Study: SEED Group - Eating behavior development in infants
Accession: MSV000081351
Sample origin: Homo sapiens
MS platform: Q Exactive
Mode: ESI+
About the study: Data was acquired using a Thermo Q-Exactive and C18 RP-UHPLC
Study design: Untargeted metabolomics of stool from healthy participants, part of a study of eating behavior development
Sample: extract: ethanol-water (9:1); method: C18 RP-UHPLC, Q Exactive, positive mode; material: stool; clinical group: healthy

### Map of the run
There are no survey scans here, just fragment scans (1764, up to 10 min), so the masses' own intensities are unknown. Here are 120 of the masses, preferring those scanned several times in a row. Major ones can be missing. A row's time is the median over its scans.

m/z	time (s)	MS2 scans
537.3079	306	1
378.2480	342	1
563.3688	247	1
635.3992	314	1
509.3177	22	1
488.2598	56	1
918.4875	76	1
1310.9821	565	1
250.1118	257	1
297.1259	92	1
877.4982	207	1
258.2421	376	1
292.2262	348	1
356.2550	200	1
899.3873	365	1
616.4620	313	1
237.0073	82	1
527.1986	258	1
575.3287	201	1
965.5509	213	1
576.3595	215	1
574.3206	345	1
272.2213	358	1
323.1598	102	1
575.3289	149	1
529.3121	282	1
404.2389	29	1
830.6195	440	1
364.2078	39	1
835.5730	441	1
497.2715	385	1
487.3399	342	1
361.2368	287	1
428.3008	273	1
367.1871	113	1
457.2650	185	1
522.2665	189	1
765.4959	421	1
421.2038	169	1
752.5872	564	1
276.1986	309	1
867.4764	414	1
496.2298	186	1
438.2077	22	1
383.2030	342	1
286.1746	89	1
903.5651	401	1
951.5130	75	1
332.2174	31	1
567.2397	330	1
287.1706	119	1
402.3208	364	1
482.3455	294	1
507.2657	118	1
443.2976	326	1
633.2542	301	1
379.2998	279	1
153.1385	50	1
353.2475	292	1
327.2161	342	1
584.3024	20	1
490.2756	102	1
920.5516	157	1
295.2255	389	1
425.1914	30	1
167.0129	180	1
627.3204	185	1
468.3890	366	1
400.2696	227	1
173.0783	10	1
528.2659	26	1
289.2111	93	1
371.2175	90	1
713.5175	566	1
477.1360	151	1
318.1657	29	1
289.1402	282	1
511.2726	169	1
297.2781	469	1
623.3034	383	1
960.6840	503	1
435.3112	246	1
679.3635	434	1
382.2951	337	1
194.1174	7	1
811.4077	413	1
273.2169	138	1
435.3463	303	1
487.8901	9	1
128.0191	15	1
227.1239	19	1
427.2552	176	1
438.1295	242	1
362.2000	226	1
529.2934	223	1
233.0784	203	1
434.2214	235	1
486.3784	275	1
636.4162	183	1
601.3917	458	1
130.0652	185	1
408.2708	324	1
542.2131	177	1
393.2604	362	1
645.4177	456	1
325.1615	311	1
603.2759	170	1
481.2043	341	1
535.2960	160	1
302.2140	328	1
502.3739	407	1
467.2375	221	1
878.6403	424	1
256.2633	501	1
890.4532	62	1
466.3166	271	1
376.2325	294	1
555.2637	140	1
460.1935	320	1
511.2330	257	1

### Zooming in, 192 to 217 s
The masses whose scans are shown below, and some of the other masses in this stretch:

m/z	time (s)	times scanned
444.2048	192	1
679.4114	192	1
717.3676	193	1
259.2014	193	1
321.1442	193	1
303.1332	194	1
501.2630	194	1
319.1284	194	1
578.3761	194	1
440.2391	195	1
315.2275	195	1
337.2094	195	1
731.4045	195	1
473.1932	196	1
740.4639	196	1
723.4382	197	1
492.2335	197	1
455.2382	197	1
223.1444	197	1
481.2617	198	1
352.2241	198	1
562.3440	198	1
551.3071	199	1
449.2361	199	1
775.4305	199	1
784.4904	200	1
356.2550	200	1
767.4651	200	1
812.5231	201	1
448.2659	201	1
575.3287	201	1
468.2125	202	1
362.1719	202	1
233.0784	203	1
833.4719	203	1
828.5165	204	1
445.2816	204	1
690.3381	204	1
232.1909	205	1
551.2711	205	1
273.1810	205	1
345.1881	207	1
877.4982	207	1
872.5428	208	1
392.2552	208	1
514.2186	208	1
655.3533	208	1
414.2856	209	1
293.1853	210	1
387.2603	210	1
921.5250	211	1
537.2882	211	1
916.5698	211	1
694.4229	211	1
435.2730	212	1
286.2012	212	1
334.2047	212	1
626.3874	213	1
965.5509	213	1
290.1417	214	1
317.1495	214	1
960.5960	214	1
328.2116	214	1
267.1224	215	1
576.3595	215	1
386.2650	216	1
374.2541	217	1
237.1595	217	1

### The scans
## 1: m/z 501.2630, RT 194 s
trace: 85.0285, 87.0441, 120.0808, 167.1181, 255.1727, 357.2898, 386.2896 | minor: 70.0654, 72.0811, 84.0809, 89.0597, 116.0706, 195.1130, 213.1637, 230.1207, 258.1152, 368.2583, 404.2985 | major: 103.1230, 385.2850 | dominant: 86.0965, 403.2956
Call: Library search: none. No confident formula. By mass alone: 116.0706 C5H10NO2+, 103.1230 C5H15N2+, 89.0597 C4H9O2+, 86.0965 C5H12N+, 84.0809 C5H10N+, 72.0811 C4H10N+, 70.0654 C4H8N+. Possible markers: 86.0965 (leucine or isoleucine immonium).

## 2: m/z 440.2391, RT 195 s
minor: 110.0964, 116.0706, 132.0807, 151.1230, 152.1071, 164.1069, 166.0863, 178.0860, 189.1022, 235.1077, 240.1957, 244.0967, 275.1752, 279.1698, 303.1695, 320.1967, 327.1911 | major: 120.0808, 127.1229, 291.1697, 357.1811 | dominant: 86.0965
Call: Ion formula probably C21H34N3O7+.
Peak formulas, by exact mass: 357.1811 C20H25N2O4+; 327.1911 C16H27N2O5+; 320.1967 C17H26N3O3+; 303.1695 C17H23N2O3+; 291.1697 C16H23N2O3+; 279.1698 C15H23N2O3+; 275.1752 C16H23N2O2+; 240.1957 C14H26NO2+; 235.1077 C12H15N2O3+; 189.1022 C11H13N2O+; 178.0860 C10H12NO2+; 166.0863 C9H12NO2+; 164.1069 C10H14NO+; 152.1071 C9H14NO+; 151.1230 C9H15N2+; 132.0807 C9H10N+; 127.1229 C7H15N2+; 120.0808 C8H10N+; 116.0706 C5H10NO2+; 110.0964 C7H12N+; 86.0965 C5H12N+

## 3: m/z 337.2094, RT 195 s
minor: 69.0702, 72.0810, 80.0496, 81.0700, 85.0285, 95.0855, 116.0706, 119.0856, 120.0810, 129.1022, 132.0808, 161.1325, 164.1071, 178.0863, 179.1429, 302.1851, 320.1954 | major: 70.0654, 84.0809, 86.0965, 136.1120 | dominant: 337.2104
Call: Ion C16H30N2NaO4+, likely [M+Na]+ of C16H30N2O4; structure open. Likely class: Fatty Acyls. This ion alone may not settle the call.
Peak formulas, by exact mass: 337.2104 precursor; 179.1429 C12H19O+; 178.0863 C10H12NO2+; 164.1071 C10H14NO+; 161.1325 C12H17+; 136.1120 C9H14N+; 132.0808 C9H10N+; 129.1022 C6H13N2O+; 120.0810 C8H10N+; 119.0856 C9H11+; 116.0706 C5H10NO2+; 95.0855 C7H11+; 86.0965 C5H12N+; 85.0285 C4H5O2+; 84.0809 C5H10N+; 81.0700 C6H9+; 80.0496 C5H6N+; 72.0810 C4H10N+; 70.0654 C4H8N+; 69.0702 C5H9+

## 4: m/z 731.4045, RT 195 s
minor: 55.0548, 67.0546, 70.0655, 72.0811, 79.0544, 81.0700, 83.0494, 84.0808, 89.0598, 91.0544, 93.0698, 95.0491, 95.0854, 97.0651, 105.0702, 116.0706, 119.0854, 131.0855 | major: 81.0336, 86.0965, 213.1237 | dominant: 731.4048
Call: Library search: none. No confident formula. By mass alone: 131.0855 C10H11+, 119.0854 C9H11+, 116.0706 C5H10NO2+, 105.0702 C8H9+, 97.0651 C6H9O+, 95.0854 C7H11+, 93.0698 C7H9+, 91.0544 C7H7+, 89.0598 C4H9O2+, 86.0965 C5H12N+, 84.0808 C5H10N+, 83.0494 C5H7O+, 81.0700 C6H9+, 81.0336 C5H5O+, 79.0544 C6H7+, 72.0811 C4H10N+, 70.0655 C4H8N+, 67.0546 C5H7+, 55.0548 C4H7+. Possible markers: 91.0544 (benzyl or tropylium), 89.0598 (polyethylene glycol unit), 86.0965 (leucine or isoleucine immonium).

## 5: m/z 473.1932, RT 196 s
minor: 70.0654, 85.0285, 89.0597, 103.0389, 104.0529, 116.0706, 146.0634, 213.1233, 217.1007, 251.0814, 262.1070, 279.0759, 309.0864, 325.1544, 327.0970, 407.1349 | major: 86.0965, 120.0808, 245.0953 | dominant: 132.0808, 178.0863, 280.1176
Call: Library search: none. No confident formula. By mass alone: 132.0808 C9H10N+, 120.0808 C8H10N+, 116.0706 C5H10NO2+, 103.0389 C4H7O3+, 89.0597 C4H9O2+, 86.0965 C5H12N+, 85.0285 C4H5O2+, 70.0654 C4H8N+. Possible markers: 120.0808 (phenylalanine immonium), 86.0965 (leucine or isoleucine immonium).

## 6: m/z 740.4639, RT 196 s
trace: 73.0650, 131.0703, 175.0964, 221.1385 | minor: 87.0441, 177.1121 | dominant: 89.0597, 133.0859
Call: Likely HO-PEG16-OH, OCCOCCOCCOCCOCCOCCOCCOCCOCCOCCOCCOCCOCCOCCOCCOCCO (C32H66O17, [M+NH4]+). Likely class: Organooxygen compounds.
Structure candidates for C32H66O17 [M+NH4]+, most likely first: 84% HO-PEG16-OH, OCCOCCOCCOCCOCCOCCOCCOCCOCCOCCOCCOCCOCCOCCOCCOCCO; 16% something else
Peak formulas, by exact mass: 177.1121 C8H17O4+ from *CCOCCOCCOCCO; 133.0859 C6H13O3+ from *CCOCCOCCO; 131.0703 C6H11O3+; 89.0597 C4H9O2+ from *CCOCCO; 87.0441 C4H7O2+

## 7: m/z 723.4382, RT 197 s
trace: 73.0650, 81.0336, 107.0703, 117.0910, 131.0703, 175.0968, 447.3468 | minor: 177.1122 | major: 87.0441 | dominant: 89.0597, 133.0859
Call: Comes out with scan 6, and the two masses fit one molecule, C32H66O17, as [M+NH4]+ there and [M+H]+ here. [M+H]+ of C32H66O17: HO-PEG16-OH, OCCOCCOCCOCCOCCOCCOCCOCCOCCOCCOCCOCCOCCOCCOCCOCCO. Likely class: Organooxygen compounds.
Structure candidates for C32H66O17 [M+H]+, most likely first: 95% HO-PEG16-OH, OCCOCCOCCOCCOCCOCCOCCOCCOCCOCCOCCOCCOCCOCCOCCOCCO; 5% something else
Peak formulas, by exact mass: 177.1122 C8H17O4+ from *CCOCCOCCOCCO; 133.0859 C6H13O3+ from *CCOCCOCCO; 131.0703 C6H11O3+; 89.0597 C4H9O2+ from *CCOCCO; 87.0441 C4H7O2+

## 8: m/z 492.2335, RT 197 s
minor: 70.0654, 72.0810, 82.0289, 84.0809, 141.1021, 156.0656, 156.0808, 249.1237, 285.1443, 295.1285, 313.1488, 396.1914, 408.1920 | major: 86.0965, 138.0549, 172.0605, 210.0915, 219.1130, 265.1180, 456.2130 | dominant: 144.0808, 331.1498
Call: Ion C24H34N3O8+, likely [M+H]+ of C24H33N3O8; structure open. Likely class: Carboxylic acids and derivatives.
Peak formulas, by exact mass: 456.2130 C24H30N3O6+; 408.1920 C23H26N3O4+; 396.1914 C22H26N3O4+; 331.1498 C14H23N2O7+; 295.1285 C14H19N2O5+; 285.1443 C13H21N2O5+; 265.1180 C13H17N2O4+; 249.1237 C13H17N2O3+; 219.1130 C12H15N2O2+; 210.0915 C14H12NO+; 172.0605 C7H10NO4+; 156.0808 C11H10N+; 156.0656 C7H10NO3+; 144.0808 C10H10N+; 141.1021 C7H13N2O+; 138.0549 C7H8NO2+; 86.0965 C5H12N+; 84.0809 C5H10N+; 82.0289 C4H4NO+; 72.0810 C4H10N+; 70.0654 C4H8N+

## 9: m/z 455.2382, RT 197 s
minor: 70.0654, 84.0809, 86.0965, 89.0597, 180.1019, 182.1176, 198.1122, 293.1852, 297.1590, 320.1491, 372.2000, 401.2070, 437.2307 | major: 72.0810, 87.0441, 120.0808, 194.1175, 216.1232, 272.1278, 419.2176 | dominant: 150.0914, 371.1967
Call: Ion C22H35N2O8+, likely [M+H]+ of C22H34N2O8; structure open. Likely class: Carboxylic acids and derivatives.
Peak formulas, by exact mass: 419.2176 C22H31N2O6+; 401.2070 C22H29N2O5+; 371.1967 C21H27N2O4+; 320.1491 C17H22NO5+; 293.1852 C16H25N2O3+; 216.1232 C10H18NO4+; 198.1122 C10H16NO3+; 194.1175 C11H16NO2+; 182.1176 C10H16NO2+; 180.1019 C10H14NO2+; 150.0914 C9H12NO+; 120.0808 C8H10N+; 89.0597 C4H9O2+; 87.0441 C4H7O2+; 86.0965 C5H12N+; 84.0809 C5H10N+; 72.0810 C4H10N+; 70.0654 C4H8N+

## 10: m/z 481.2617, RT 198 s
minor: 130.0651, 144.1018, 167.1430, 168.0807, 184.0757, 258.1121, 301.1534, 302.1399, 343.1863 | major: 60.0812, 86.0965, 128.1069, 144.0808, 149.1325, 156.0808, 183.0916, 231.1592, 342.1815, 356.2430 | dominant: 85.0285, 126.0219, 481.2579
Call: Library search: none. No confident formula. By mass alone: 156.0808 C11H10N+, 149.1325 C11H17+, 144.0808 C10H10N+, 130.0651 C9H8N+, 86.0965 C5H12N+, 85.0285 C4H5O2+, 60.0812 C3H10N+. Possible markers: 85.0285 (the acylcarnitine marker).

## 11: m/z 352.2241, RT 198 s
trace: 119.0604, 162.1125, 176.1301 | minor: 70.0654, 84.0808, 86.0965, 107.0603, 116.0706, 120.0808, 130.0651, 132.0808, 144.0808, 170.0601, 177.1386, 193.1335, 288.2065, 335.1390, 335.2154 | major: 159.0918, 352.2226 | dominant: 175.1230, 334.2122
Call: Ion C18H30N3O4+, likely [M+H]+ of C18H29N3O4; structure open. This scan alone may not settle the call.
Peak formulas, by exact mass: 352.2226 precursor; 334.2122 C18H28N3O3+; 288.2065 C17H26N3O+; 193.1335 C11H17N2O+; 177.1386 C11H17N2+; 175.1230 C11H15N2+; 170.0601 C11H8NO+; 159.0918 C10H11N2+; 144.0808 C10H10N+; 132.0808 C9H10N+; 130.0651 C9H8N+; 120.0808 C8H10N+; 119.0604 C7H7N2+; 116.0706 C5H10NO2+; 107.0603 C6H7N2+; 86.0965 C5H12N+; 84.0808 C5H10N+; 70.0654 C4H8N+

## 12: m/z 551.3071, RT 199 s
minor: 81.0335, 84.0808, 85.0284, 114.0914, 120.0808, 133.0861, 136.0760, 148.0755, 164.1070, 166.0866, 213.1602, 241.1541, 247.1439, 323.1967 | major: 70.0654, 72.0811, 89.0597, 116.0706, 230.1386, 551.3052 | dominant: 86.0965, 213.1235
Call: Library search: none. Ranked ion formulas (unconfirmed): C27H43N4O8+ 0.10. By mass alone: 136.0760 C8H10NO+, 133.0861 C6H13O3+, 120.0808 C8H10N+, 116.0706 C5H10NO2+, 114.0914 C6H12NO+, 89.0597 C4H9O2+, 86.0965 C5H12N+, 85.0284 C4H5O2+, 84.0808 C5H10N+, 81.0335 C5H5O+, 72.0811 C4H10N+, 70.0654 C4H8N+. Possible markers: 89.0597 (polyethylene glycol unit), 86.0965 (leucine or isoleucine immonium), 84.0808 (lysine or pipecolate immonium).

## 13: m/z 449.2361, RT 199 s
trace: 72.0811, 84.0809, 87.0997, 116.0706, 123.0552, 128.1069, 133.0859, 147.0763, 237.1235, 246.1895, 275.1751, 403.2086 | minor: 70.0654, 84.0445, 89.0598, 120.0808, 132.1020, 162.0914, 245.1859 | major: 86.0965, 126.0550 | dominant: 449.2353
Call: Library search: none. No confident formula. By mass alone: 147.0763 C5H11N2O3+, 132.1020 C6H14NO2+, 126.0550 C6H8NO2+, 120.0808 C8H10N+, 116.0706 C5H10NO2+, 89.0598 C4H9O2+, 86.0965 C5H12N+, 84.0809 C5H10N+, 84.0445 C4H6NO+, 72.0811 C4H10N+, 70.0654 C4H8N+. Possible markers: 120.0808 (phenylalanine immonium), 89.0598 (polyethylene glycol unit), 86.0965 (leucine or isoleucine immonium).

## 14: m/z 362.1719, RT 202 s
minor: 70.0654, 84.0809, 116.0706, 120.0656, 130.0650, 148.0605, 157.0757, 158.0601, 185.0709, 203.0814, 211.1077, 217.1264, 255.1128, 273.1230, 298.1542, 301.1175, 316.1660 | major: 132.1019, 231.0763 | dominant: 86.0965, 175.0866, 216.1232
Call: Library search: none. Ranked ion formulas (unconfirmed): C18H24N3O5+ 0.32. By mass alone: 157.0757 C10H9N2+, 132.1019 C6H14NO2+, 130.0650 C9H8N+, 120.0656 C4H10NO3+, 116.0706 C5H10NO2+, 86.0965 C5H12N+, 84.0809 C5H10N+, 70.0654 C4H8N+. Possible markers: 86.0965 (leucine or isoleucine immonium), 70.0654 (proline immonium).

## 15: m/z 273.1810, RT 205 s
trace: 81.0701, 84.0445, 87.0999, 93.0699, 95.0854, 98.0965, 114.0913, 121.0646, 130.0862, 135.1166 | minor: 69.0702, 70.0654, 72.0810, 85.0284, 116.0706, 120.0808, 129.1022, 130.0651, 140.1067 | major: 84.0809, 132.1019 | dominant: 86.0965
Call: Ion C13H25N2O4+, likely [M+H]+ of C13H24N2O4; structure open. Likely class: Carboxylic acids and derivatives.
Peak formulas, by exact mass: 140.1067 C8H14NO+; 132.1019 C6H14NO2+; 130.0862 C6H12NO2+; 130.0651 C9H8N+; 129.1022 C6H13N2O+; 120.0808 C8H10N+; 116.0706 C5H10NO2+; 114.0913 C6H12NO+; 98.0965 C6H12N+; 95.0854 C7H11+; 93.0699 C7H9+; 86.0965 C5H12N+; 85.0284 C4H5O2+; 84.0809 C5H10N+; 81.0701 C6H9+; 72.0810 C4H10N+; 70.0654 C4H8N+; 69.0702 C5H9+

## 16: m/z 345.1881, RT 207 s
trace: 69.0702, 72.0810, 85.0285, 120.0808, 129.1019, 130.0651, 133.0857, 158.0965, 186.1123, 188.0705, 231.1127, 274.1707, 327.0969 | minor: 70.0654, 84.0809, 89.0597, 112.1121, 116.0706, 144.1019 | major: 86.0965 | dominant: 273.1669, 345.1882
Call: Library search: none. No confident formula. By mass alone: 158.0965 C11H12N+, 116.0706 C5H10NO2+, 112.1121 C7H14N+, 89.0597 C4H9O2+, 86.0965 C5H12N+, 85.0285 C4H5O2+, 84.0809 C5H10N+, 72.0810 C4H10N+, 70.0654 C4H8N+. Possible markers: 86.0965 (leucine or isoleucine immonium), 70.0654 (proline immonium).

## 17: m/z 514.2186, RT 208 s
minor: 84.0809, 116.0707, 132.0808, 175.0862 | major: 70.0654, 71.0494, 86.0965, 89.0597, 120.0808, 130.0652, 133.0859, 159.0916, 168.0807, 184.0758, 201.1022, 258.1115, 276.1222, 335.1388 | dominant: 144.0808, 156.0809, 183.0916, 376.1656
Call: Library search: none. No confident formula. By mass alone: 159.0916 C10H11N2+, 156.0809 C11H10N+, 144.0808 C10H10N+, 132.0808 C9H10N+, 130.0652 C9H8N+, 120.0808 C8H10N+, 116.0707 C5H10NO2+, 89.0597 C4H9O2+, 86.0965 C5H12N+, 84.0809 C5H10N+, 71.0494 C4H7O+, 70.0654 C4H8N+. Possible markers: 159.0916 (tryptophan immonium), 130.0652 (indole methylene), 120.0808 (phenylalanine immonium).

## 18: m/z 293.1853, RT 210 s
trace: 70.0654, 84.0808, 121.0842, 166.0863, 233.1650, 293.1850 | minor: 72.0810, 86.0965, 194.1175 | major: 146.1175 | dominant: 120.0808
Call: Ion C16H25N2O3+, likely [M+H]+ of C16H24N2O3; structure open. Likely class: Carboxylic acids and derivatives.
Structure candidates for C16H24N2O3 [M+H]+, most likely first: 46% COC(=O)C(CC(C)C)NC(=O)C(N)Cc1ccccc1; 7% COC(=O)C(Cc1ccccc1)NC(=O)C(N)CC(C)C; 3% CCC(C)C(NC(=O)C(N)Cc1ccccc1)C(=O)OC (in silico); 44% something else
Peak formulas, by exact mass: 293.1850 precursor; 194.1175 C11H16NO2+; 166.0863 C9H12NO2+; 146.1175 C7H16NO2+; 120.0808 C8H10N+; 86.0965 C5H12N+; 72.0810 C4H10N+

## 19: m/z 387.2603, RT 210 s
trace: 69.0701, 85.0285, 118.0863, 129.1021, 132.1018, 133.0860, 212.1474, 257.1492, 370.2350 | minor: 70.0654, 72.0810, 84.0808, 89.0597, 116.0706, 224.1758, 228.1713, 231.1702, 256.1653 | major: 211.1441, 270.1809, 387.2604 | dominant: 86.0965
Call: Ion C18H35N4O5+, likely [M+H]+ of C18H34N4O5; structure open. Likely class: Carboxylic acids and derivatives.
Peak formulas, by exact mass: 387.2604 precursor; 370.2350 C18H32N3O5+; 270.1809 C13H24N3O3+; 256.1653 C12H22N3O3+; 231.1702 C11H23N2O3+; 228.1713 C11H22N3O2+; 224.1758 C12H22N3O+; 211.1441 C11H19N2O2+; 132.1018 C6H14NO2+; 118.0863 C5H12NO2+; 116.0706 C5H10NO2+; 86.0965 C5H12N+; 84.0808 C5H10N+; 72.0810 C4H10N+; 70.0654 C4H8N+; 69.0701 C5H9+

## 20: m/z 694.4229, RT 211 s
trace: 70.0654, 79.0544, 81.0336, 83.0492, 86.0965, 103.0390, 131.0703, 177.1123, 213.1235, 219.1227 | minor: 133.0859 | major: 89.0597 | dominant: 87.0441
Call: Ion C30H64NO16+, likely [M+NH4]+ of C30H60O16; structure open. Likely class: Organooxygen compounds.
Structure candidates for C30H60O16 [M+NH4]+, most likely first: 18% CC(=O)OCCOCCOCCOCCOCCOCCOCCOCCOCCOCCOCCOCCOCCOCCO (in silico); 82% something else
Peak formulas, by exact mass: 133.0859 C6H13O3+; 131.0703 C6H11O3+; 89.0597 C4H9O2+; 87.0441 C4H7O2+

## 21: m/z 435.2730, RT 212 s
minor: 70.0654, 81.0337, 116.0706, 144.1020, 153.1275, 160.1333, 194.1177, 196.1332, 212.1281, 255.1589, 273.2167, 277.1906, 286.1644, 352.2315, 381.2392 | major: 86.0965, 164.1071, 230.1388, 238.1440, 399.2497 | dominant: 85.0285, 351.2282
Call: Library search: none. No confident formula. By mass alone: 164.1071 C10H14NO+, 160.1333 C8H18NO2+, 153.1275 C10H17O+, 144.1020 C7H14NO2+, 116.0706 C5H10NO2+, 86.0965 C5H12N+, 85.0285 C4H5O2+, 81.0337 C5H5O+, 70.0654 C4H8N+. Possible markers: 86.0965 (leucine or isoleucine immonium).

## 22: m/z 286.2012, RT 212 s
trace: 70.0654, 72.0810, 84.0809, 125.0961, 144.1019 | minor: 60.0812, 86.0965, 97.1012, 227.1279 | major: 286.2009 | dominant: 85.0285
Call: [M+H]+ of CAR 8:1, C15H27NO4 (rule-based lipid annotation).
Peak formulas, by exact mass: 286.2009 precursor; 227.1279 C12H19O4+; 97.1012 C7H13+; 86.0965 C5H12N+; 85.0285 C4H5O2+; 84.0809 C5H10N+; 60.0812 C3H10N+

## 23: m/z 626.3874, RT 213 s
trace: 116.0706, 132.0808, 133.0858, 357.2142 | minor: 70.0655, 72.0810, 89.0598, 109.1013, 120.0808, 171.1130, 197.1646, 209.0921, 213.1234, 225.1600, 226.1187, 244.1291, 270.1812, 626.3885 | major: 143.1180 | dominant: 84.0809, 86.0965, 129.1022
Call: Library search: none. No confident formula. By mass alone: 143.1180 C7H15N2O+, 120.0808 C8H10N+, 109.1013 C8H13+, 89.0598 C4H9O2+, 86.0965 C5H12N+, 84.0809 C5H10N+, 72.0810 C4H10N+, 70.0655 C4H8N+. Possible markers: 120.0808 (phenylalanine immonium), 86.0965 (leucine or isoleucine immonium), 84.0809 (lysine or pipecolate immonium).

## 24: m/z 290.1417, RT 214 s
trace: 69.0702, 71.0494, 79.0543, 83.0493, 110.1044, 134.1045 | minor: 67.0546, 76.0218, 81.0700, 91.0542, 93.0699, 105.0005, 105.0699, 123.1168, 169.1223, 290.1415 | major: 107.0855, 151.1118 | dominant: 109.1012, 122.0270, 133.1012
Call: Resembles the [M+H]+ spectrum of 3-hydroxydecanoyl cysteine (CCCCCCCC(O)CC(=O)NC(CS)C(=O)O, m/z 292.1577); the precursor differs by -H2. Ion C13H24NO4S+, neutral C13H23NO4S. The link is tentative.
Peak formulas, by exact mass: 290.1415 precursor; 151.1118 C10H15O+; 133.1012 C10H13+; 123.1168 C9H15+; 122.0270 C3H8NO2S+; 109.1012 C8H13+; 107.0855 C8H11+; 105.0699 C8H9+; 105.0005 C3H5O2S+; 93.0699 C7H9+; 91.0542 C7H7+; 83.0493 C5H7O+; 81.0700 C6H9+; 79.0543 C6H7+; 76.0218 C2H6NS+; 71.0494 C4H7O+; 69.0702 C5H9+; 67.0546 C5H7+

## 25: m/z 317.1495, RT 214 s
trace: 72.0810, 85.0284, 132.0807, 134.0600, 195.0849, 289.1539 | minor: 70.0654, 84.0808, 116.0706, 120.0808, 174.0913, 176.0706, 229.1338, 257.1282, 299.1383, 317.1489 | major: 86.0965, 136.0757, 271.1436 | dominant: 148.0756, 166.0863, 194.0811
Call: Ion C17H21N2O4+, likely [M+H]+ of C17H20N2O4; structure open.
Structure candidates for C17H20N2O4 [M+H]+, most likely first: 13% Cc1c(C=O)[nH]c(Cc2[nH]c(C=O)c(C)c2CCC(=O)O)c1C (in silico); 3% Cc1c(C=O)[nH]c(Cc2[nH]c(C=O)c(CCC(=O)O)c2C)c1C (in silico); 84% something else
Peak formulas, by exact mass: 317.1489 precursor; 299.1383 C17H19N2O3+; 289.1539 C16H21N2O3+; 271.1436 C16H19N2O2+; 257.1282 C15H17N2O2+; 229.1338 C14H17N2O+; 194.0811 C10H12NO3+; 176.0706 C10H10NO2+; 174.0913 C11H12NO+; 166.0863 C9H12NO2+; 148.0756 C9H10NO+; 136.0757 C8H10NO+; 132.0807 C9H10N+; 120.0808 C8H10N+; 116.0706 C5H10NO2+; 86.0965 C5H12N+; 84.0808 C5H10N+; 72.0810 C4H10N+; 70.0654 C4H8N+

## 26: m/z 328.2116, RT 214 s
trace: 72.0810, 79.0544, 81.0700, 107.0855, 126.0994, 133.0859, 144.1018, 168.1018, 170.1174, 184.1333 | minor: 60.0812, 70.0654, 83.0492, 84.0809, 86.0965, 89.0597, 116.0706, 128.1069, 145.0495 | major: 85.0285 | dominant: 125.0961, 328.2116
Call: Ion formula probably C17H30NO5+.
Peak formulas, by exact mass: 328.2116 precursor; 170.1174 C9H16NO2+; 145.0495 C6H9O4+; 128.1069 C7H14NO+; 125.0961 C8H13O+; 116.0706 C5H10NO2+; 107.0855 C8H11+; 86.0965 C5H12N+; 85.0285 C4H5O2+; 84.0809 C5H10N+; 83.0492 C5H7O+; 70.0654 C4H8N+; 60.0812 C3H10N+

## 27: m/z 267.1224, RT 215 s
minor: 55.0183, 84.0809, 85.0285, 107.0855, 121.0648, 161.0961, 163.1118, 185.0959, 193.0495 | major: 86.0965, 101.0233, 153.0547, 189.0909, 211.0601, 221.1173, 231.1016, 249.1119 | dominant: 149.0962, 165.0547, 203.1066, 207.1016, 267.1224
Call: Level 4: C14H19O5+.
Peak formulas, by exact mass: 267.1224 precursor; 249.1119 C14H17O4+; 231.1016 C14H15O3+; 221.1173 C13H17O3+; 211.0601 C10H11O5+; 207.1016 C12H15O3+; 203.1066 C13H15O2+; 193.0495 C10H9O4+; 189.0909 C12H13O2+; 185.0959 C13H13O+; 165.0547 C9H9O3+; 163.1118 C11H15O+; 161.0961 C11H13O+; 153.0547 C8H9O3+; 149.0962 C10H13O+; 121.0648 C8H9O+; 107.0855 C8H11+; 101.0233 C4H5O3+; 85.0285 C4H5O2+; 55.0183 C3H3O+

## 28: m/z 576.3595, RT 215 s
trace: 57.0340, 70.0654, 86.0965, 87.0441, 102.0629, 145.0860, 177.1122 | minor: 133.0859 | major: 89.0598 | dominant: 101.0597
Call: Ion C25H54NO13+, likely [M+NH4]+ of C25H50O13; structure open.
Structure candidates for C25H50O13 [M+NH4]+, most likely first: 7% COC(=O)CCCOCCOCCOCCOCCOCCOCCOCCOCCOCCOCCO (in silico); 5% CCOC(=O)CCOCCOCCOCCOCCOCCOCCOCCOCCOCCOCCO; 3% COCCOCCOCCOCCOCCOCCOCCOCCOCCOCCOCCC(=O)OC; 85% something else
Peak formulas, by exact mass: 133.0859 C6H13O3+; 101.0597 C5H9O2+; 89.0598 C4H9O2+

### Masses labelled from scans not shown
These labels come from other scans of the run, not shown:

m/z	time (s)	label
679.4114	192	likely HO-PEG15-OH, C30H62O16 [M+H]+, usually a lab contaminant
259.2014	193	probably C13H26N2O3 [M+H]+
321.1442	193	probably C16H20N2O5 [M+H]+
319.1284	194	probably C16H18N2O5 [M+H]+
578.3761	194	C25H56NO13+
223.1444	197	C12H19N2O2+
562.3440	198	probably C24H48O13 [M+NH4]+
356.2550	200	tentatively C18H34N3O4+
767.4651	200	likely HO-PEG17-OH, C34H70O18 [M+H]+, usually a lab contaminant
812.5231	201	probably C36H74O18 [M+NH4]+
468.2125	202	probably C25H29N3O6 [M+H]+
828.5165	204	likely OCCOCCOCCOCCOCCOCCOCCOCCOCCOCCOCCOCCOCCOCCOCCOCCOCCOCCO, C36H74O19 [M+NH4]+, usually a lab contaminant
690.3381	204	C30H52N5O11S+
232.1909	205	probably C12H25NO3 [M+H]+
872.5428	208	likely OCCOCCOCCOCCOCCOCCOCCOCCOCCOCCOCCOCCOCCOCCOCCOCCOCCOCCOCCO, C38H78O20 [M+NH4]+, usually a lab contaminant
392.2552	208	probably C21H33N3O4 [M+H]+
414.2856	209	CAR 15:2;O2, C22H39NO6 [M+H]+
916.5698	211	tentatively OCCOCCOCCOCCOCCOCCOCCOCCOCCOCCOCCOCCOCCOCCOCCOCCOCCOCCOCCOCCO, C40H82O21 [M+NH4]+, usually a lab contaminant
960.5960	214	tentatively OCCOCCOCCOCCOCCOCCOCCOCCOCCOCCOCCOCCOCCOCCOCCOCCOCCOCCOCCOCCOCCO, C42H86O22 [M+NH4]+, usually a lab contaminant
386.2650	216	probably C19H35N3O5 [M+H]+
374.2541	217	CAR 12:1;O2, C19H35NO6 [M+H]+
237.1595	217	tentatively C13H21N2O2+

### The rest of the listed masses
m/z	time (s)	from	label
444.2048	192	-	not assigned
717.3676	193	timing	probably [M+K]+ of the molecule that gives 679.4114 (likely HO-PEG15-OH), usually a lab contaminant
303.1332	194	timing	probably [M+H-H2O]+ of the molecule that gives 321.1442 (C16H20N2O5)
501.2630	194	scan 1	not assigned
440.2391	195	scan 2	tentatively C21H34N3O7+
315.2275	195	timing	probably [M+H]+ of the molecule that gives 337.2094 (C16H30N2O4)
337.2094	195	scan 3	probably C16H30N2O4 [M+Na]+
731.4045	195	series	probably an ethoxylated polymer, in a series 44.026 Da apart in neutral mass
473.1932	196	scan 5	not assigned
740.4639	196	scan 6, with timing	probably [M+NH4]+ of the molecule that gives 723.4382 (HO-PEG16-OH), usually a lab contaminant
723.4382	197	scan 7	HO-PEG16-OH, C32H66O17 [M+H]+, usually a lab contaminant
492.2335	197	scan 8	probably C24H33N3O8 [M+H]+
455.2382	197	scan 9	probably C22H34N2O8 [M+H]+
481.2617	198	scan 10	not assigned
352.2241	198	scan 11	probably C18H29N3O4 [M+H]+
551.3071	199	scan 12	not assigned
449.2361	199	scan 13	not assigned
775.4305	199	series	probably an ethoxylated polymer, in a series 44.026 Da apart in neutral mass
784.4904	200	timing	probably [M+NH4]+ of the molecule that gives 767.4651 (likely HO-PEG17-OH), usually a lab contaminant
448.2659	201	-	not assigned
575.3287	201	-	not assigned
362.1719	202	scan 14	not assigned
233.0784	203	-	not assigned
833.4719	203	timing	probably [M+Na]+ of the molecule that gives 828.5165 (C36H74O19), usually a lab contaminant
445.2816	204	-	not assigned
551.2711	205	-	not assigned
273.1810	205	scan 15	probably C13H24N2O4 [M+H]+
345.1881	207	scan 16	not assigned
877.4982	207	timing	probably [M+Na]+ of the molecule that gives 872.5428 (C38H78O20), usually a lab contaminant
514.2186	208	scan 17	not assigned
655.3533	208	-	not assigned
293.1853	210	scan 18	probably C16H24N2O3 [M+H]+
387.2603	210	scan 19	probably C18H34N4O5 [M+H]+
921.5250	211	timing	probably [M+Na]+ of the molecule that gives 916.5698 (C40H82O21), usually a lab contaminant
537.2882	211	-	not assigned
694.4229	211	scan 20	probably C30H60O16 [M+NH4]+
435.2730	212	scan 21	not assigned
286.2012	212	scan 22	CAR 8:1, C15H27NO4 [M+H]+
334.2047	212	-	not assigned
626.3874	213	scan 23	not assigned
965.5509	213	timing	probably [M+Na]+ of the molecule that gives 960.5960 (C42H86O22), usually a lab contaminant
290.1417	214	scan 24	probably C13H23NO4S [M+H]+
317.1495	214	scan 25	probably C17H20N2O4 [M+H]+
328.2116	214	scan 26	tentatively C17H30NO5+
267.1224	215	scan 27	C14H19O5+
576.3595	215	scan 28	probably C25H50O13 [M+NH4]+

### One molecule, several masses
- At 192 s, 2 masses probably come from one molecule, likely HO-PEG15-OH (C30H62O16), usually a lab contaminant: 679.4114 [M+H]+ and 717.3676 [M+K]+.
- At 193 s, 2 masses probably come from one molecule, C16H20N2O5: 321.1442 [M+H]+ and 303.1332 [M+H-H2O]+.
- At 195 s, 2 masses probably come from one molecule, C16H30N2O4: 337.2094 [M+Na]+ and 315.2275 [M+H]+.
- At 197 s, 2 masses probably come from one molecule, HO-PEG16-OH (C32H66O17), usually a lab contaminant: 723.4382 [M+H]+ and 740.4639 [M+NH4]+.
- At 200 s, 2 masses probably come from one molecule, likely HO-PEG17-OH (C34H70O18), usually a lab contaminant: 767.4651 [M+H]+ and 784.4904 [M+NH4]+.
- At 204 s, 2 masses probably come from one molecule, likely OCCOCCOCCOCCOCCOCCOCCOCCOCCOCCOCCOCCOCCOCCOCCOCCOCCOCCO (C36H74O19), usually a lab contaminant: 828.5165 [M+NH4]+ and 833.4719 [M+Na]+.
- At 208 s, 2 masses probably come from one molecule, likely OCCOCCOCCOCCOCCOCCOCCOCCOCCOCCOCCOCCOCCOCCOCCOCCOCCOCCOCCO (C38H78O20), usually a lab contaminant: 872.5428 [M+NH4]+ and 877.4982 [M+Na]+.
- At 211 s, 2 masses probably come from one molecule, tentatively OCCOCCOCCOCCOCCOCCOCCOCCOCCOCCOCCOCCOCCOCCOCCOCCOCCOCCOCCOCCO (C40H82O21), usually a lab contaminant: 916.5698 [M+NH4]+ and 921.5250 [M+Na]+.
- At 214 s, 2 masses probably come from one molecule, tentatively OCCOCCOCCOCCOCCOCCOCCOCCOCCOCCOCCOCCOCCOCCOCCOCCOCCOCCOCCOCCOCCO (C42H86O22), usually a lab contaminant: 960.5960 [M+NH4]+ and 965.5509 [M+Na]+.